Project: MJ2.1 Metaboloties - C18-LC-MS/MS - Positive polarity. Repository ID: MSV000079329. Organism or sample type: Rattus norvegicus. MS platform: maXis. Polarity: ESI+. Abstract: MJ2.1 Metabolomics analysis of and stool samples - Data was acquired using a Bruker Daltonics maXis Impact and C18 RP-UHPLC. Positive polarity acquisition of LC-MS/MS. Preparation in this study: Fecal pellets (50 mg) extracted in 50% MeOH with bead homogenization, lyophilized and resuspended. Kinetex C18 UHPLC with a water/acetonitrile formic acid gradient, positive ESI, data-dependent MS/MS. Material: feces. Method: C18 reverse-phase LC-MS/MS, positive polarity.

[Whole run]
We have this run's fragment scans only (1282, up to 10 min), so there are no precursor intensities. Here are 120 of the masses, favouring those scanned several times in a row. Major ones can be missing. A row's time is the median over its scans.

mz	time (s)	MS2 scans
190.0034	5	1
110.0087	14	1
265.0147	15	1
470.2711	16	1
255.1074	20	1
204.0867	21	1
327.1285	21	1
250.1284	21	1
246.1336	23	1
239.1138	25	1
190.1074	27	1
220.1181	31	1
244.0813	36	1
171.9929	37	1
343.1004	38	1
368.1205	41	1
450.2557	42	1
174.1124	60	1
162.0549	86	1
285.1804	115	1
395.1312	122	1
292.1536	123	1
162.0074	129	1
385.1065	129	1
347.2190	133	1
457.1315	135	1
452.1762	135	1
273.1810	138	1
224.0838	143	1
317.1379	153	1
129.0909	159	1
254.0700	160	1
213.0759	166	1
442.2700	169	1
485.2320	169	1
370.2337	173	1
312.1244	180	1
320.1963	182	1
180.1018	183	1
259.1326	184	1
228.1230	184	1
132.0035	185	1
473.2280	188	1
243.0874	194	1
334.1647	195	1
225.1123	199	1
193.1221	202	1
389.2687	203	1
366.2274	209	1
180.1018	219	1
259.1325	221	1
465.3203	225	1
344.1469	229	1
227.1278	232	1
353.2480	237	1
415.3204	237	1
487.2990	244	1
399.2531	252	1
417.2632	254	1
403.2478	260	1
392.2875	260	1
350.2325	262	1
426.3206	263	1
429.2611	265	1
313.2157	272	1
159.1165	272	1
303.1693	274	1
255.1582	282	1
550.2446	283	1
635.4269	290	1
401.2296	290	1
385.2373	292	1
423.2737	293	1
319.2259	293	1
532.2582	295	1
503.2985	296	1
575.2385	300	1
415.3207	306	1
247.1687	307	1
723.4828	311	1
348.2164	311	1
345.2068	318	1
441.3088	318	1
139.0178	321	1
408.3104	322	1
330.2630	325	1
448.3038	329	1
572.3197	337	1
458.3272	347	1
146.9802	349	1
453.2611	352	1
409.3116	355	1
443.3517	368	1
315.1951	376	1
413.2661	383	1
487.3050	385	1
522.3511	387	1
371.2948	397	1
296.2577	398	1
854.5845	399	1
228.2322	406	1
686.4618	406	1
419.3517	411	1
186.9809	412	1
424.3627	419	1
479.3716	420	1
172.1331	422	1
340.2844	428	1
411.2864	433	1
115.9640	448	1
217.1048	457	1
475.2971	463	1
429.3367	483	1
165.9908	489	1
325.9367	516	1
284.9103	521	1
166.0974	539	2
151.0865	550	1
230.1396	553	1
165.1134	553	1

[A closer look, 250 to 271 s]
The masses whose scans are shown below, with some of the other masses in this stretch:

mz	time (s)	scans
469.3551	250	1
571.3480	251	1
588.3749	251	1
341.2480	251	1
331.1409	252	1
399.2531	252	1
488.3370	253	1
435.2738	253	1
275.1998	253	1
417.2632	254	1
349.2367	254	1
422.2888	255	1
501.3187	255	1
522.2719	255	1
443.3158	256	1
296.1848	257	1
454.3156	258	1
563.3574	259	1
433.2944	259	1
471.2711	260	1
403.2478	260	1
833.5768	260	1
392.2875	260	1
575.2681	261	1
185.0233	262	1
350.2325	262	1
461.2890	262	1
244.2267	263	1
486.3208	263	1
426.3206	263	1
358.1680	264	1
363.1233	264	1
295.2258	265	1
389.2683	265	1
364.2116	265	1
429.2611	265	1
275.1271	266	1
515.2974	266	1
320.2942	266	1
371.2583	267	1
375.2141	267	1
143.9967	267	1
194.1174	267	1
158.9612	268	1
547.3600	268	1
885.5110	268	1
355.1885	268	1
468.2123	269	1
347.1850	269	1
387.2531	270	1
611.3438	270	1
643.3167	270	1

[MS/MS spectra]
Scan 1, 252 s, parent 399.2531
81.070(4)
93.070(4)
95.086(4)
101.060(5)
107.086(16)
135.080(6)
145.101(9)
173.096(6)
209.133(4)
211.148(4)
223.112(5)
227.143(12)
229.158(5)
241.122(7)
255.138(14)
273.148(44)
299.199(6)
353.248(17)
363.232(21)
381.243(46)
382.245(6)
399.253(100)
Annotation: Composition C25H35O4+; not identified further. Estimated probability 1.00.
Fragment ions: 399.253 C25H35O4+ (precursor) | 381.243 C25H33O3+ loss of H2O | 363.232 C25H31O2+ loss of 2 H2O | 353.248 C24H33O2+ loss of CH2O2 | 273.148 C17H21O3+ | 255.138 C17H19O2+ | 241.122 C16H17O2+ | 229.158 C16H21O+ | 227.143 C16H19O+ | 223.112 C16H15O+ | 211.148 C16H19+ | 209.133 C16H17+ | 173.096 C12H13O+ | 145.101 C11H13+ | 135.080 C9H11O+ | 107.086 C8H11+ | 101.060 C5H9O2+ | 95.086 C7H11+ | 93.070 C7H9+ | 81.070 C6H9+

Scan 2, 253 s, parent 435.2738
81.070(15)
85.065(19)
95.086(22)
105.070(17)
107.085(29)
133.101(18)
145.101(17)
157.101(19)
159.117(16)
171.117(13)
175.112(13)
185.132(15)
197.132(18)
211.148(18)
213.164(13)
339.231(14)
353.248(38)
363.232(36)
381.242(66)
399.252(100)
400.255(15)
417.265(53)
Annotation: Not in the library, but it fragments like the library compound (CC(CCC(=O)O)C1CCC2C3C(=O)C(O)C4CC(O)CCC4(C)C3CCC12C) offset by +27.9949 = +CO. That gives C25H38O6 ([M+H]+). The link is tentative.
Fragment ions: 417.265 C25H37O5+ loss of H2O | 399.252 C25H35O4+ loss of 2 H2O | 381.242 C25H33O3+ loss of 3 H2O | 363.232 C25H31O2+ | 353.248 C24H33O2+ | 339.231 C23H31O2+ | 211.148 C16H19+ | 197.132 C15H17+ | 185.132 C14H17+ | 175.112 C12H15O+ | 171.117 C13H15+ | 159.117 C12H15+ | 157.101 C12H13+ | 145.101 C11H13+ | 133.101 C10H13+ | 107.085 C8H11+ | 105.070 C8H9+ | 95.086 C7H11+ | 81.070 C6H9+

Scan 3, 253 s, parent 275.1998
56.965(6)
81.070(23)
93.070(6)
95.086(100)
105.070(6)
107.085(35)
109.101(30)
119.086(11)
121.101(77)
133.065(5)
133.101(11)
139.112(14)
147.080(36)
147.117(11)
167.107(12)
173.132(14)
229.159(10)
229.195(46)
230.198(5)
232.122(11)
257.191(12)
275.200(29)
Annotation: Composition C18H27O2+; not identified further. Estimated probability 0.99.
Fragment ions: 275.200 C18H27O2+ (precursor) | 257.191 C18H25O+ loss of H2O | 229.195 C17H25+ loss of CH2O2 | 229.159 C16H21O+ loss of C2H6O | 173.132 C13H17+ | 167.107 C10H15O2+ | 147.117 C11H15+ | 147.080 C10H11O+ | 139.112 C9H15O+ | 133.101 C10H13+ | 133.065 C9H9O+ | 121.101 C9H13+ | 119.086 C9H11+ | 109.101 C8H13+ | 107.085 C8H11+ | 105.070 C8H9+ | 95.086 C7H11+ | 93.070 C7H9+ | 81.070 C6H9+

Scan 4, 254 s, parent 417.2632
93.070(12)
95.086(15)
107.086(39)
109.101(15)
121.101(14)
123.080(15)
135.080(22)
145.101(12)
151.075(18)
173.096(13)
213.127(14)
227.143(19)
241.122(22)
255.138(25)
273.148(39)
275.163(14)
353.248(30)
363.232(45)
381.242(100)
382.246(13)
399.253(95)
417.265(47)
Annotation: Appears at about the same time as scan 2, and together they fit one molecule, C25H38O6, as [M+H]+ there and [M+H-H2O]+ here. The ion is then C25H37O5+.
Fragment ions: 417.265 C25H37O5+ (precursor) | 399.253 C25H35O4+ loss of H2O | 381.242 C25H33O3+ loss of 2 H2O | 363.232 C25H31O2+ loss of 3 H2O | 353.248 C24H33O2+ loss of CH2O2 + H2O | 275.163 C17H23O3+ | 273.148 C17H21O3+ | 255.138 C17H19O2+ | 241.122 C16H17O2+ | 227.143 C16H19O+ | 213.127 C15H17O+ | 173.096 C12H13O+ | 151.075 C9H11O2+ | 145.101 C11H13+ | 135.080 C9H11O+ | 123.080 C8H11O+ | 121.101 C9H13+ | 109.101 C8H13+ | 107.086 C8H11+ | 95.086 C7H11+ | 93.070 C7H9+

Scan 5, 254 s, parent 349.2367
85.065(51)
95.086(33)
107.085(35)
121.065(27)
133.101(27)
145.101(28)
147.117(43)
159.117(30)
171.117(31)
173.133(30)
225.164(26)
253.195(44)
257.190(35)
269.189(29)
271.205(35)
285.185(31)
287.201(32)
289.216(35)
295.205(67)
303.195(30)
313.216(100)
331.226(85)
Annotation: Ion C21H33O4+, likely [M+H]+ of C21H32O4; structure open. Estimated probability 0.91. Likely class: Steroids and steroid derivatives.
Fragment ions: 331.226 C21H31O3+ loss of H2O | 313.216 C21H29O2+ loss of 2 H2O | 303.195 C19H27O3+ loss of C2H6O | 295.205 C21H27O+ loss of 3 H2O | 289.216 C19H29O2+ loss of C2H4O2 | 287.201 C19H27O2+ loss of C2H6O2 | 285.185 C19H25O2+ | 271.205 C19H27O+ loss of C2H6O3 | 269.189 C19H25O+ | 257.190 C18H25O+ loss of C3H8O3 | 253.195 C19H25+ | 173.133 C13H17+ | 171.117 C13H15+ | 159.117 C12H15+ | 147.117 C11H15+ | 145.101 C11H13+ | 133.101 C10H13+ | 121.065 C8H9O+ | 107.085 C8H11+ | 95.086 C7H11+ | 85.065 C5H9O+
Structure candidates for C21H32O4 [M+H]+, most likely first: CC(=O)C1(O)CCC2C3CCC4CC(O)CCC4(C)C3C(=O)CC21C 35% | CC(=O)C1CCC2C3CCC4CC(O)C(O)CC4(C)C3C(=O)CC12C 9% | Alfadolone, CC12CC(=O)C3C(CCC4CC(O)CCC43C)C1CCC2C(=O)CO 8% | CC(=O)C1CCC2C3CCC4CC(=O)C(O)(O)CC4(C)C3CCC12C 4% | CC(=O)C1CCC2C3CCC4CC5(O)CCC4(C)C3(O5)C(O)CC12C 3% | none of these 41%

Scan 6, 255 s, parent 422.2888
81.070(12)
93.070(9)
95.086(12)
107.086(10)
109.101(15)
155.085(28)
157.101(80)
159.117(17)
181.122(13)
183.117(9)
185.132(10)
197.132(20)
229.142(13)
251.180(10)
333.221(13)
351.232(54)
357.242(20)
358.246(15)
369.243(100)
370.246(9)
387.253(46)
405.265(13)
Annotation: Ion C24H40NO5+, likely [M+NH4]+ of C24H36O5; structure open. Estimated probability 0.98. Likely class: Steroids and steroid derivatives.
Fragment ions: 405.265 C24H37O5+ loss of NH3 | 387.253 C24H35O4+ loss of H2O + NH3 | 369.243 C24H33O3+ loss of 2 H2O + NH3 | 357.242 C23H33O3+ | 351.232 C24H31O2+ | 333.221 C24H29O+ | 197.132 C15H17+ | 185.132 C14H17+ | 183.117 C14H15+ | 181.122 C11H17O2+ | 159.117 C12H15+ | 157.101 C12H13+ | 155.085 C12H11+ | 109.101 C8H13+ | 107.086 C8H11+ | 95.086 C7H11+ | 93.070 C7H9+ | 81.070 C6H9+

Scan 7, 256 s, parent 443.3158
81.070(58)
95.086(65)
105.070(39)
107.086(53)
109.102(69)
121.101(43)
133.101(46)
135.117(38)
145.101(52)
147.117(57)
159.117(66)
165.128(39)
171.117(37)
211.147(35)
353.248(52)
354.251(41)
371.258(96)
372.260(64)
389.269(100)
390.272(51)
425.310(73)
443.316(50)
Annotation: Composition C28H43O4+; not identified further. Estimated probability 0.99.
Fragment ions: 443.316 C28H43O4+ (precursor) | 389.269 C24H37O4+ loss of C4H6 | 371.258 C24H35O3+ loss of C4H8O | 353.248 C24H33O2+ loss of C4H10O2 | 211.147 C16H19+ | 171.117 C13H15+ | 165.128 C11H17O+ | 159.117 C12H15+ | 147.117 C11H15+ | 145.101 C11H13+ | 135.117 C10H15+ | 133.101 C10H13+ | 121.101 C9H13+ | 109.102 C8H13+ | 107.086 C8H11+ | 105.070 C8H9+ | 95.086 C7H11+ | 81.070 C6H9+

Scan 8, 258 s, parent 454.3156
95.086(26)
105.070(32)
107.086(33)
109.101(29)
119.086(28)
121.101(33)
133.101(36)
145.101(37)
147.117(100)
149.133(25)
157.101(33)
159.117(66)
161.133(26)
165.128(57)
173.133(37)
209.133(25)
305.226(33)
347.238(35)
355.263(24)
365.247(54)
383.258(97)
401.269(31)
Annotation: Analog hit: cholic acid | CC(CCC(=O)O)C1CCC2C3C(O)CC4CC(O)CCC4(C)C3CC(O)C12C | [M+NH4]+ | delta +27.9949 | +CO. Formula C25H40O6, [M+NH4]+. Treat the relationship as a lead only.
Fragment ions: 383.258 C25H35O3+ | 365.247 C25H33O2+ | 355.263 C24H35O2+ | 173.133 C13H17+ | 161.133 C12H17+ | 159.117 C12H15+ | 157.101 C12H13+ | 149.133 C11H17+ | 147.117 C11H15+ | 145.101 C11H13+ | 133.101 C10H13+ | 121.101 C9H13+ | 119.086 C9H11+ | 109.101 C8H13+ | 107.086 C8H11+ | 105.070 C8H9+ | 95.086 C7H11+

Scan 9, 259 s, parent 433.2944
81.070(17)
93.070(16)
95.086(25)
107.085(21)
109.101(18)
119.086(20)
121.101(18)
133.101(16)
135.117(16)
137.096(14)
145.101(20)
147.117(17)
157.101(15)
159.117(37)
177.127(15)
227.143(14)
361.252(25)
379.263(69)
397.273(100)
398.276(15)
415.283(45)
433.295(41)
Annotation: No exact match. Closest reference: a known compound, CC(CCC(=O)O)C1CCC2C3C(=O)CC4CC(=O)CCC4(C)C3CCC12C ([M+H]+ 389.2686), shifted by +44.0262 (+C2H4O). Likely C26H40O5, observed as [M+H]+. The scaffold is a hypothesis.
Fragment ions: 433.295 C26H41O5+ (precursor) | 379.263 C26H35O2+ loss of 3 H2O | 361.252 C26H33O+ | 227.143 C16H19O+ | 177.127 C12H17O+ | 159.117 C12H15+ | 157.101 C12H13+ | 147.117 C11H15+ | 145.101 C11H13+ | 137.096 C9H13O+ | 135.117 C10H15+ | 133.101 C10H13+ | 121.101 C9H13+ | 119.086 C9H11+ | 109.101 C8H13+ | 107.085 C8H11+ | 95.086 C7H11+ | 93.070 C7H9+ | 81.070 C6H9+

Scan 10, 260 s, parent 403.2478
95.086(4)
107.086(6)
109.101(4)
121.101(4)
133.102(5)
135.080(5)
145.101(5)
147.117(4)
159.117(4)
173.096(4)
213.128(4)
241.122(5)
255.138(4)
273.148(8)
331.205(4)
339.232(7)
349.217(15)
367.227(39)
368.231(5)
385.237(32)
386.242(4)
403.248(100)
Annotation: Composition C24H35O5+; not identified further. Estimated probability 1.00.
Fragment ions: 403.248 C24H35O5+ (precursor) | 385.237 C24H33O4+ loss of H2O | 367.227 C24H31O3+ loss of 2 H2O | 349.217 C24H29O2+ loss of 3 H2O | 339.232 C23H31O2+ loss of CH2O2 + H2O | 331.205 C24H27O+ | 273.148 C17H21O3+ | 255.138 C17H19O2+ | 241.122 C16H17O2+ | 213.128 C15H17O+ | 173.096 C12H13O+ | 159.117 C12H15+ | 147.117 C11H15+ | 145.101 C11H13+ | 135.080 C9H11O+ | 133.102 C10H13+ | 121.101 C9H13+ | 109.101 C8H13+ | 107.086 C8H11+ | 95.086 C7H11+

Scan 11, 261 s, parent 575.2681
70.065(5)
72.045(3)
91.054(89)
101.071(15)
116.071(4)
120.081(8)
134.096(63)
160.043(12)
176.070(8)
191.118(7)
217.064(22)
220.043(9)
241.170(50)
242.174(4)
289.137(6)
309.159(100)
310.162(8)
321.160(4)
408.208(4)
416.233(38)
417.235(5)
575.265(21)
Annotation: [M+H]+ of C32H38N4O4S, probably CC1(C)SC(C(NC(=O)Cc2ccccc2)C(=O)N(CCNCc2ccccc2)Cc2ccccc2)NC1C(=O)O. Estimated probability 0.75.
Fragment ions: 575.265 C32H39N4O4S+ (precursor) | 416.233 C26H30N3O2+ (piece *C(NC(=O)Cc1ccccc1)C(=O)N(CCNCc1ccccc1)Cc1ccccc1) | 289.137 C16H21N2OS+ | 241.170 C16H21N2+ (piece *N(CCNCc1ccccc1)Cc1ccccc1) | 220.043 C11H10NO2S+ | 191.118 C11H15N2O+ | 176.070 C10H10NO2+ | 160.043 C6H10NO2S+ (piece *C1NC(C(=O)O)C(C)(C)S1) | 134.096 C9H12N+ (piece *CCNCc1ccccc1) | 120.081 C8H10N+ (piece *CNCc1ccccc1) | 116.071 C5H10NO2+ | 101.071 C4H9N2O+ | 91.054 C7H7+ benzyl/tropylium | 70.065 C4H8N+
Structure candidates for C32H38N4O4S [M+H]+, most likely first: CC1(C)SC(C(NC(=O)Cc2ccccc2)C(=O)N(CCNCc2ccccc2)Cc2ccccc2)NC1C(=O)O 75% | none of these 25%

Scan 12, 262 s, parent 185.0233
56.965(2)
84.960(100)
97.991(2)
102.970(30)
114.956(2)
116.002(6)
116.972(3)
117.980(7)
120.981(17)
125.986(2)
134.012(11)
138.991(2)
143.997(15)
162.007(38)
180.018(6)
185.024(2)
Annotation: Likely calcium adduct ion: CaC5H9N2O3+. Estimated probability 0.93.

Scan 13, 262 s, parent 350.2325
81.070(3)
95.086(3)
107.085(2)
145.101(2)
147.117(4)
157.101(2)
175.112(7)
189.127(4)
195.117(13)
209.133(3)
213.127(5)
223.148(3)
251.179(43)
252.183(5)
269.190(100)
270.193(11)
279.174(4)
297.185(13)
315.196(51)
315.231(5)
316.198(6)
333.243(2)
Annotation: Tentatively CC(C)(O)c1ccc2c(c1)C(O)CC1C(C)(C(=O)O)CCCC21C or a related isomer (C20H28O4, [M+NH4]+). Estimated probability 0.64.
Fragment ions: 315.196 C20H27O3+ loss of H2O + NH3 | 297.185 C20H25O2+ loss of 2 H2O + NH3 | 279.174 C20H23O+ | 269.190 C19H25O+ | 251.179 C19H23+ | 175.112 C12H15O+
Structure candidates for C20H28O4 [M+NH4]+, most likely first: CC(C)(O)c1ccc2c(c1)C(O)CC1C(C)(C(=O)O)CCCC21C 28% | CC(CO)c1ccc2c(c1)C(O)CC1C(C)(C(=O)O)CCCC21C 12% | 1beta,7beta-Dihydroxydehydroabietic acid, CC(C)c1ccc2c(c1)C(O)CC1C(C)(C(=O)O)CCC(O)C21C 5% | CC(C)(O)c1ccc2c(c1)CCC1C(C)(C(=O)O)CCC(O)C21C 3% | CC(O)(CO)c1ccc2c(c1)CCC1C(C)(C(=O)O)CCCC21C 3% | none of these 49%

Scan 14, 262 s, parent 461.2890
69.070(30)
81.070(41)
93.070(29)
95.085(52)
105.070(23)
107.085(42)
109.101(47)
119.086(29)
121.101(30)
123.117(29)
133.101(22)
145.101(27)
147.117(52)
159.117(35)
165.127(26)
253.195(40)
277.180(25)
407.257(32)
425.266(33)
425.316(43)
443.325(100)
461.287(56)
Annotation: Losses from the precursor: 3 H2O to 407.257. Low-mass fragments fit 159.117 C12H15+, 147.117 C11H15+, 145.101 C11H13+, 133.101 C10H13+, 123.117 C9H15+, 121.101 C9H13+, 119.086 C9H11+, 109.101 C8H13+, 107.085 C8H11+, 105.070 C8H9+, 95.085 C7H11+, 93.070 C7H9+, 81.070 C6H9+, 69.070 C5H9+.

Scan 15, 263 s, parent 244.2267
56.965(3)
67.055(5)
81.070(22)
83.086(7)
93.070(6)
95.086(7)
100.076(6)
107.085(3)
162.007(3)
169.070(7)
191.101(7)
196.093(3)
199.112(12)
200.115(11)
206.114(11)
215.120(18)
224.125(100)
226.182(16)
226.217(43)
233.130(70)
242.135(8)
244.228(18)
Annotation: Ion C14H30NO2+, likely [M+H]+ of C14H29NO2; structure open. Much of the strong signal is not assigned to this ion.

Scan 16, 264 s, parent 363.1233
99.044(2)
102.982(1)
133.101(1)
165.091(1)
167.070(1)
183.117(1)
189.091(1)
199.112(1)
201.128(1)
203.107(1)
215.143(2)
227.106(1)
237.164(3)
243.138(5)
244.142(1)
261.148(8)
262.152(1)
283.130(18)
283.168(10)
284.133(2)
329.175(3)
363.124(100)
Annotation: Ion C17H24NaO5S+, likely [M+Na]+ of C17H24O5S; structure open. This ion alone may not settle the call. Estimated probability 0.90.
Fragment ions: 363.124 C17H24NaO5S+ (precursor) | 283.130 C16H20NaO3+ loss of CH4O2S | 261.148 C16H21O3+ | 227.106 C15H15O2+ | 215.143 C15H19O+ | 201.128 C14H17O+ | 165.091 C10H13O2+ | 133.101 C10H13+ | 102.982 CH4NaO2S+ | 99.044 C5H7O2+

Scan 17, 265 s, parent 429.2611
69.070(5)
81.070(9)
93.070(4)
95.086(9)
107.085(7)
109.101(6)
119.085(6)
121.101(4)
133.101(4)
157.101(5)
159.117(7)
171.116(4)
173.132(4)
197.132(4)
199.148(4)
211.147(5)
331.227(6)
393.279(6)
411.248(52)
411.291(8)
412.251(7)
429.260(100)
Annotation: Ion C24H38NaO5+, likely [M+Na]+ of C24H38O5; structure open.

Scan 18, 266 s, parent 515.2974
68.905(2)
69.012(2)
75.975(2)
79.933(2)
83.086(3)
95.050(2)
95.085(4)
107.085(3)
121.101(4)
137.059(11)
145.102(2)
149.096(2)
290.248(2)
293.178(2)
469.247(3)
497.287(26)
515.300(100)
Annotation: Tentative composition C28H44NaO7+. Estimated probability 0.78.
Fragment ions: 515.300 C28H44NaO7+ (precursor) | 497.287 C28H42NaO6+ loss of H2O | 149.096 C10H13O+ | 145.102 C11H13+ | 137.059 C8H9O2+ | 121.101 C9H13+ | 107.085 C8H11+ | 95.085 C7H11+ | 95.050 C6H7O+ | 83.086 C6H11+

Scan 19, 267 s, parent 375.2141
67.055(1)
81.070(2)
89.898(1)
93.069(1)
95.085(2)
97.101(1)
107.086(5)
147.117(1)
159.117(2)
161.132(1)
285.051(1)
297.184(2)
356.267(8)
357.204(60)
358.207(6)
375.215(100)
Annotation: Tentatively Prostaglandin E2, CCCCCC(O)C=CC1C(O)CC(=O)C1CC=CCCCC(=O)O or a related isomer (C20H32O5, [M+Na]+). Estimated probability 0.58.
Fragment ions: 375.215 C20H32NaO5+ (precursor) | 357.204 C20H30NaO4+ loss of H2O | 107.086 C8H11+
Structure candidates for C20H32O5 [M+Na]+, most likely first: Prostaglandin E2, CCCCCC(O)C=CC1C(O)CC(=O)C1CC=CCCCC(=O)O 37% | PGI2, CCCCCC(O)C=CC1C(O)CC2OC(=CCCCC(=O)O)CC21 27% | Prostaglandin H2, CCCCCC(O)C=CC1C2CC(OO2)C1CC=CCCCC(=O)O 8% | none of these 28%

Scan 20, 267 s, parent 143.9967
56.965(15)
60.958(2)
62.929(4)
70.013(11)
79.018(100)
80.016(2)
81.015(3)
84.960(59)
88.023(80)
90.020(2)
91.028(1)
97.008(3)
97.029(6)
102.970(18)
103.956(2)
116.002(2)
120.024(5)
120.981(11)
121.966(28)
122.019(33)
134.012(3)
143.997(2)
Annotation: Low-mass fragments fit 97.029 C5H5O2+, 79.018 C5H3O+.

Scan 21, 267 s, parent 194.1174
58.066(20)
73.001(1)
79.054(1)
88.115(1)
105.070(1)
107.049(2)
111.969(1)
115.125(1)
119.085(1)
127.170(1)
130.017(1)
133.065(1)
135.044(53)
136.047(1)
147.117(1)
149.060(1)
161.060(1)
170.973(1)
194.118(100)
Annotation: [M]+ of C11H16NO2; best candidate, uncertain: (4-carboxyphenyl)methyl-trimethylazanium, C[N+](C)(C)Cc1ccc(C(=O)O)cc1. Estimated probability 0.57.
Fragment ions: 194.118 C11H16NO2+ (precursor) | 135.044 C8H7O2+ loss of C3H9N | 58.066 C3H8N+
Structure candidates for C11H16NO2 [M]+, most likely first: (4-carboxyphenyl)methyl-trimethylazanium, C[N+](C)(C)Cc1ccc(C(=O)O)cc1 57% | (3-carboxyphenyl)methyl-trimethylazanium, C[N+](C)(C)Cc1cccc(C(=O)O)c1 6% | none of these 37%

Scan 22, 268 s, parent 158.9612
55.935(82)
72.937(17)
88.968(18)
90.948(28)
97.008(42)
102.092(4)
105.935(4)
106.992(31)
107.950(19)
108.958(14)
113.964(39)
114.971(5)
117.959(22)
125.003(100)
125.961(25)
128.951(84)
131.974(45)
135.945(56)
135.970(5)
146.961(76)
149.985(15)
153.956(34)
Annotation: Likely inorganic or metal-containing ion. Estimated probability 0.80.

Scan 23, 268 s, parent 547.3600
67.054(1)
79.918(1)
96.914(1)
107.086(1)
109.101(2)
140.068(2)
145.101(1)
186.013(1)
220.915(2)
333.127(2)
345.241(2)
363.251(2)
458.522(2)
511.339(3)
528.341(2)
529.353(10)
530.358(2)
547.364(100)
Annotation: Composition C30H52NaO7+; not identified further.

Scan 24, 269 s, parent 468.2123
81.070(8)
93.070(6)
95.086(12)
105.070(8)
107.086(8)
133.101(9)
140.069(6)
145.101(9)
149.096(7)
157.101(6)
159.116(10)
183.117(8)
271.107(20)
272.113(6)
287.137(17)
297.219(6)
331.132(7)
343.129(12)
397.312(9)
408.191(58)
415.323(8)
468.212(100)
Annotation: Tentative composition C25H30N3O6+. Estimated probability 0.55.
Fragment ions: 468.212 C25H30N3O6+ (precursor) | 408.191 C23H26N3O4+ loss of C2H4O2 | 343.129 C18H19N2O5+ | 297.219 C19H27N3+• | 287.137 C13H21NO6+• | 271.107 C15H15N2O3+ | 183.117 C14H15+ | 159.116 C12H15+ | 157.101 C12H13+ | 149.096 C10H13O+ | 145.101 C11H13+ | 133.101 C10H13+ | 107.086 C8H11+ | 105.070 C8H9+ | 95.086 C7H11+ | 93.070 C7H9+ | 81.070 C6H9+

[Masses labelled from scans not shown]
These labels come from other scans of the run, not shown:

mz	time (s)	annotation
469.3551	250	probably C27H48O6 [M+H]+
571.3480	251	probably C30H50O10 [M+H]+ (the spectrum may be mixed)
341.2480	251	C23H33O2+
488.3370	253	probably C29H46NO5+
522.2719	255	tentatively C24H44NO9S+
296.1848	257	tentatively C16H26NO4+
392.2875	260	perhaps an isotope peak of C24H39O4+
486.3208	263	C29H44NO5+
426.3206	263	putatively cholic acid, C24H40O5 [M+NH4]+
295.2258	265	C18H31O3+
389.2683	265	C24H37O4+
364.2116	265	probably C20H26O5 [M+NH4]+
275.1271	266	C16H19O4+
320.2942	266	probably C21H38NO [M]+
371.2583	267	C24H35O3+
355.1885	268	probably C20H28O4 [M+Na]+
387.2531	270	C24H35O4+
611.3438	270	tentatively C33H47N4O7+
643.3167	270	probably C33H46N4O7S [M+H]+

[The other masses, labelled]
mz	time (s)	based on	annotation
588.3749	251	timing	probably [M+NH4]+ of the molecule that gives 571.3480 (C30H50O10)
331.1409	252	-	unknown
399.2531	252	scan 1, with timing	probably [M+H-2H2O]+ of the molecule that gives 435.2738 (C25H38O6)
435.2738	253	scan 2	probably C25H38O6 [M+H]+
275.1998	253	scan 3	C18H27O2+
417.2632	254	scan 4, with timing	probably [M+H-H2O]+ of the molecule that gives 435.2738 (C25H38O6)
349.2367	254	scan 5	probably C21H32O4 [M+H]+
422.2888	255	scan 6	probably C24H36O5 [M+NH4]+
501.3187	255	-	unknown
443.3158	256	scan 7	C28H43O4+
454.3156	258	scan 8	probably C25H40O6 [M+NH4]+
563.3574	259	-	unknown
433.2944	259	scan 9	probably C26H40O5 [M+H]+
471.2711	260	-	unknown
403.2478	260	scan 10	C24H35O5+
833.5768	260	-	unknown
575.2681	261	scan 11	likely CC1(C)SC(C(NC(=O)Cc2ccccc2)C(=O)N(CCNCc2ccccc2)Cc2ccccc2)NC1C(=O)O, C32H38N4O4S [M+H]+
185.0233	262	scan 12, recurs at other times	probably a calcium adduct ion (perhaps background, or a peak's tail)
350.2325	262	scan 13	tentatively CC(C)(O)c1ccc2c(c1)C(O)CC1C(C)(C(=O)O)CCCC21C or an isomer, C20H28O4 [M+NH4]+
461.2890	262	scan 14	unknown
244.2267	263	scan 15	probably C14H29NO2 [M+H]+ (the spectrum may be mixed)
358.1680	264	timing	probably [M+NH4]+ of the molecule that gives 363.1233 (C17H24O5S)
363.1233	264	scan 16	probably C17H24O5S [M+Na]+
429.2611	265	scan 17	probably C24H38O5 [M+Na]+
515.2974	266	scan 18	tentatively C28H44NaO7+
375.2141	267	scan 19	tentatively Prostaglandin E2 or an isomer, C20H32O5 [M+Na]+
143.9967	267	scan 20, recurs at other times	unknown (perhaps background, or a peak's tail)
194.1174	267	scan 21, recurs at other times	tentatively (4-carboxyphenyl)methyl-trimethylazanium, C11H16NO2 [M]+, usually a lab contaminant (perhaps background, or a peak's tail)
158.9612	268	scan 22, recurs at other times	probably an inorganic or metal-containing ion (perhaps background, or a peak's tail)
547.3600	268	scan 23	probably C30H52NaO7+
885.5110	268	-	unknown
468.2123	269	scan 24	tentatively C25H30N3O6+
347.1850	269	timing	probably [M+H]+ of the molecule that gives 364.2116 (C20H26O5)

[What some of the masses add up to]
- At 251 s, 2 masses probably come from one molecule, C30H50O10: 571.3480 [M+H]+ and 588.3749 [M+NH4]+.
- At 253 s, 3 masses probably come from one molecule, C25H38O6: 435.2738 [M+H]+, 417.2632 [M+H-H2O]+ and 399.2531 [M+H-2H2O]+.
- At 264 s, 2 masses probably come from one molecule, C17H24O5S: 363.1233 [M+Na]+ and 358.1680 [M+NH4]+.
- At 265 s, 2 masses probably come from one molecule, C20H26O5: 364.2116 [M+NH4]+ and 347.1850 [M+H]+.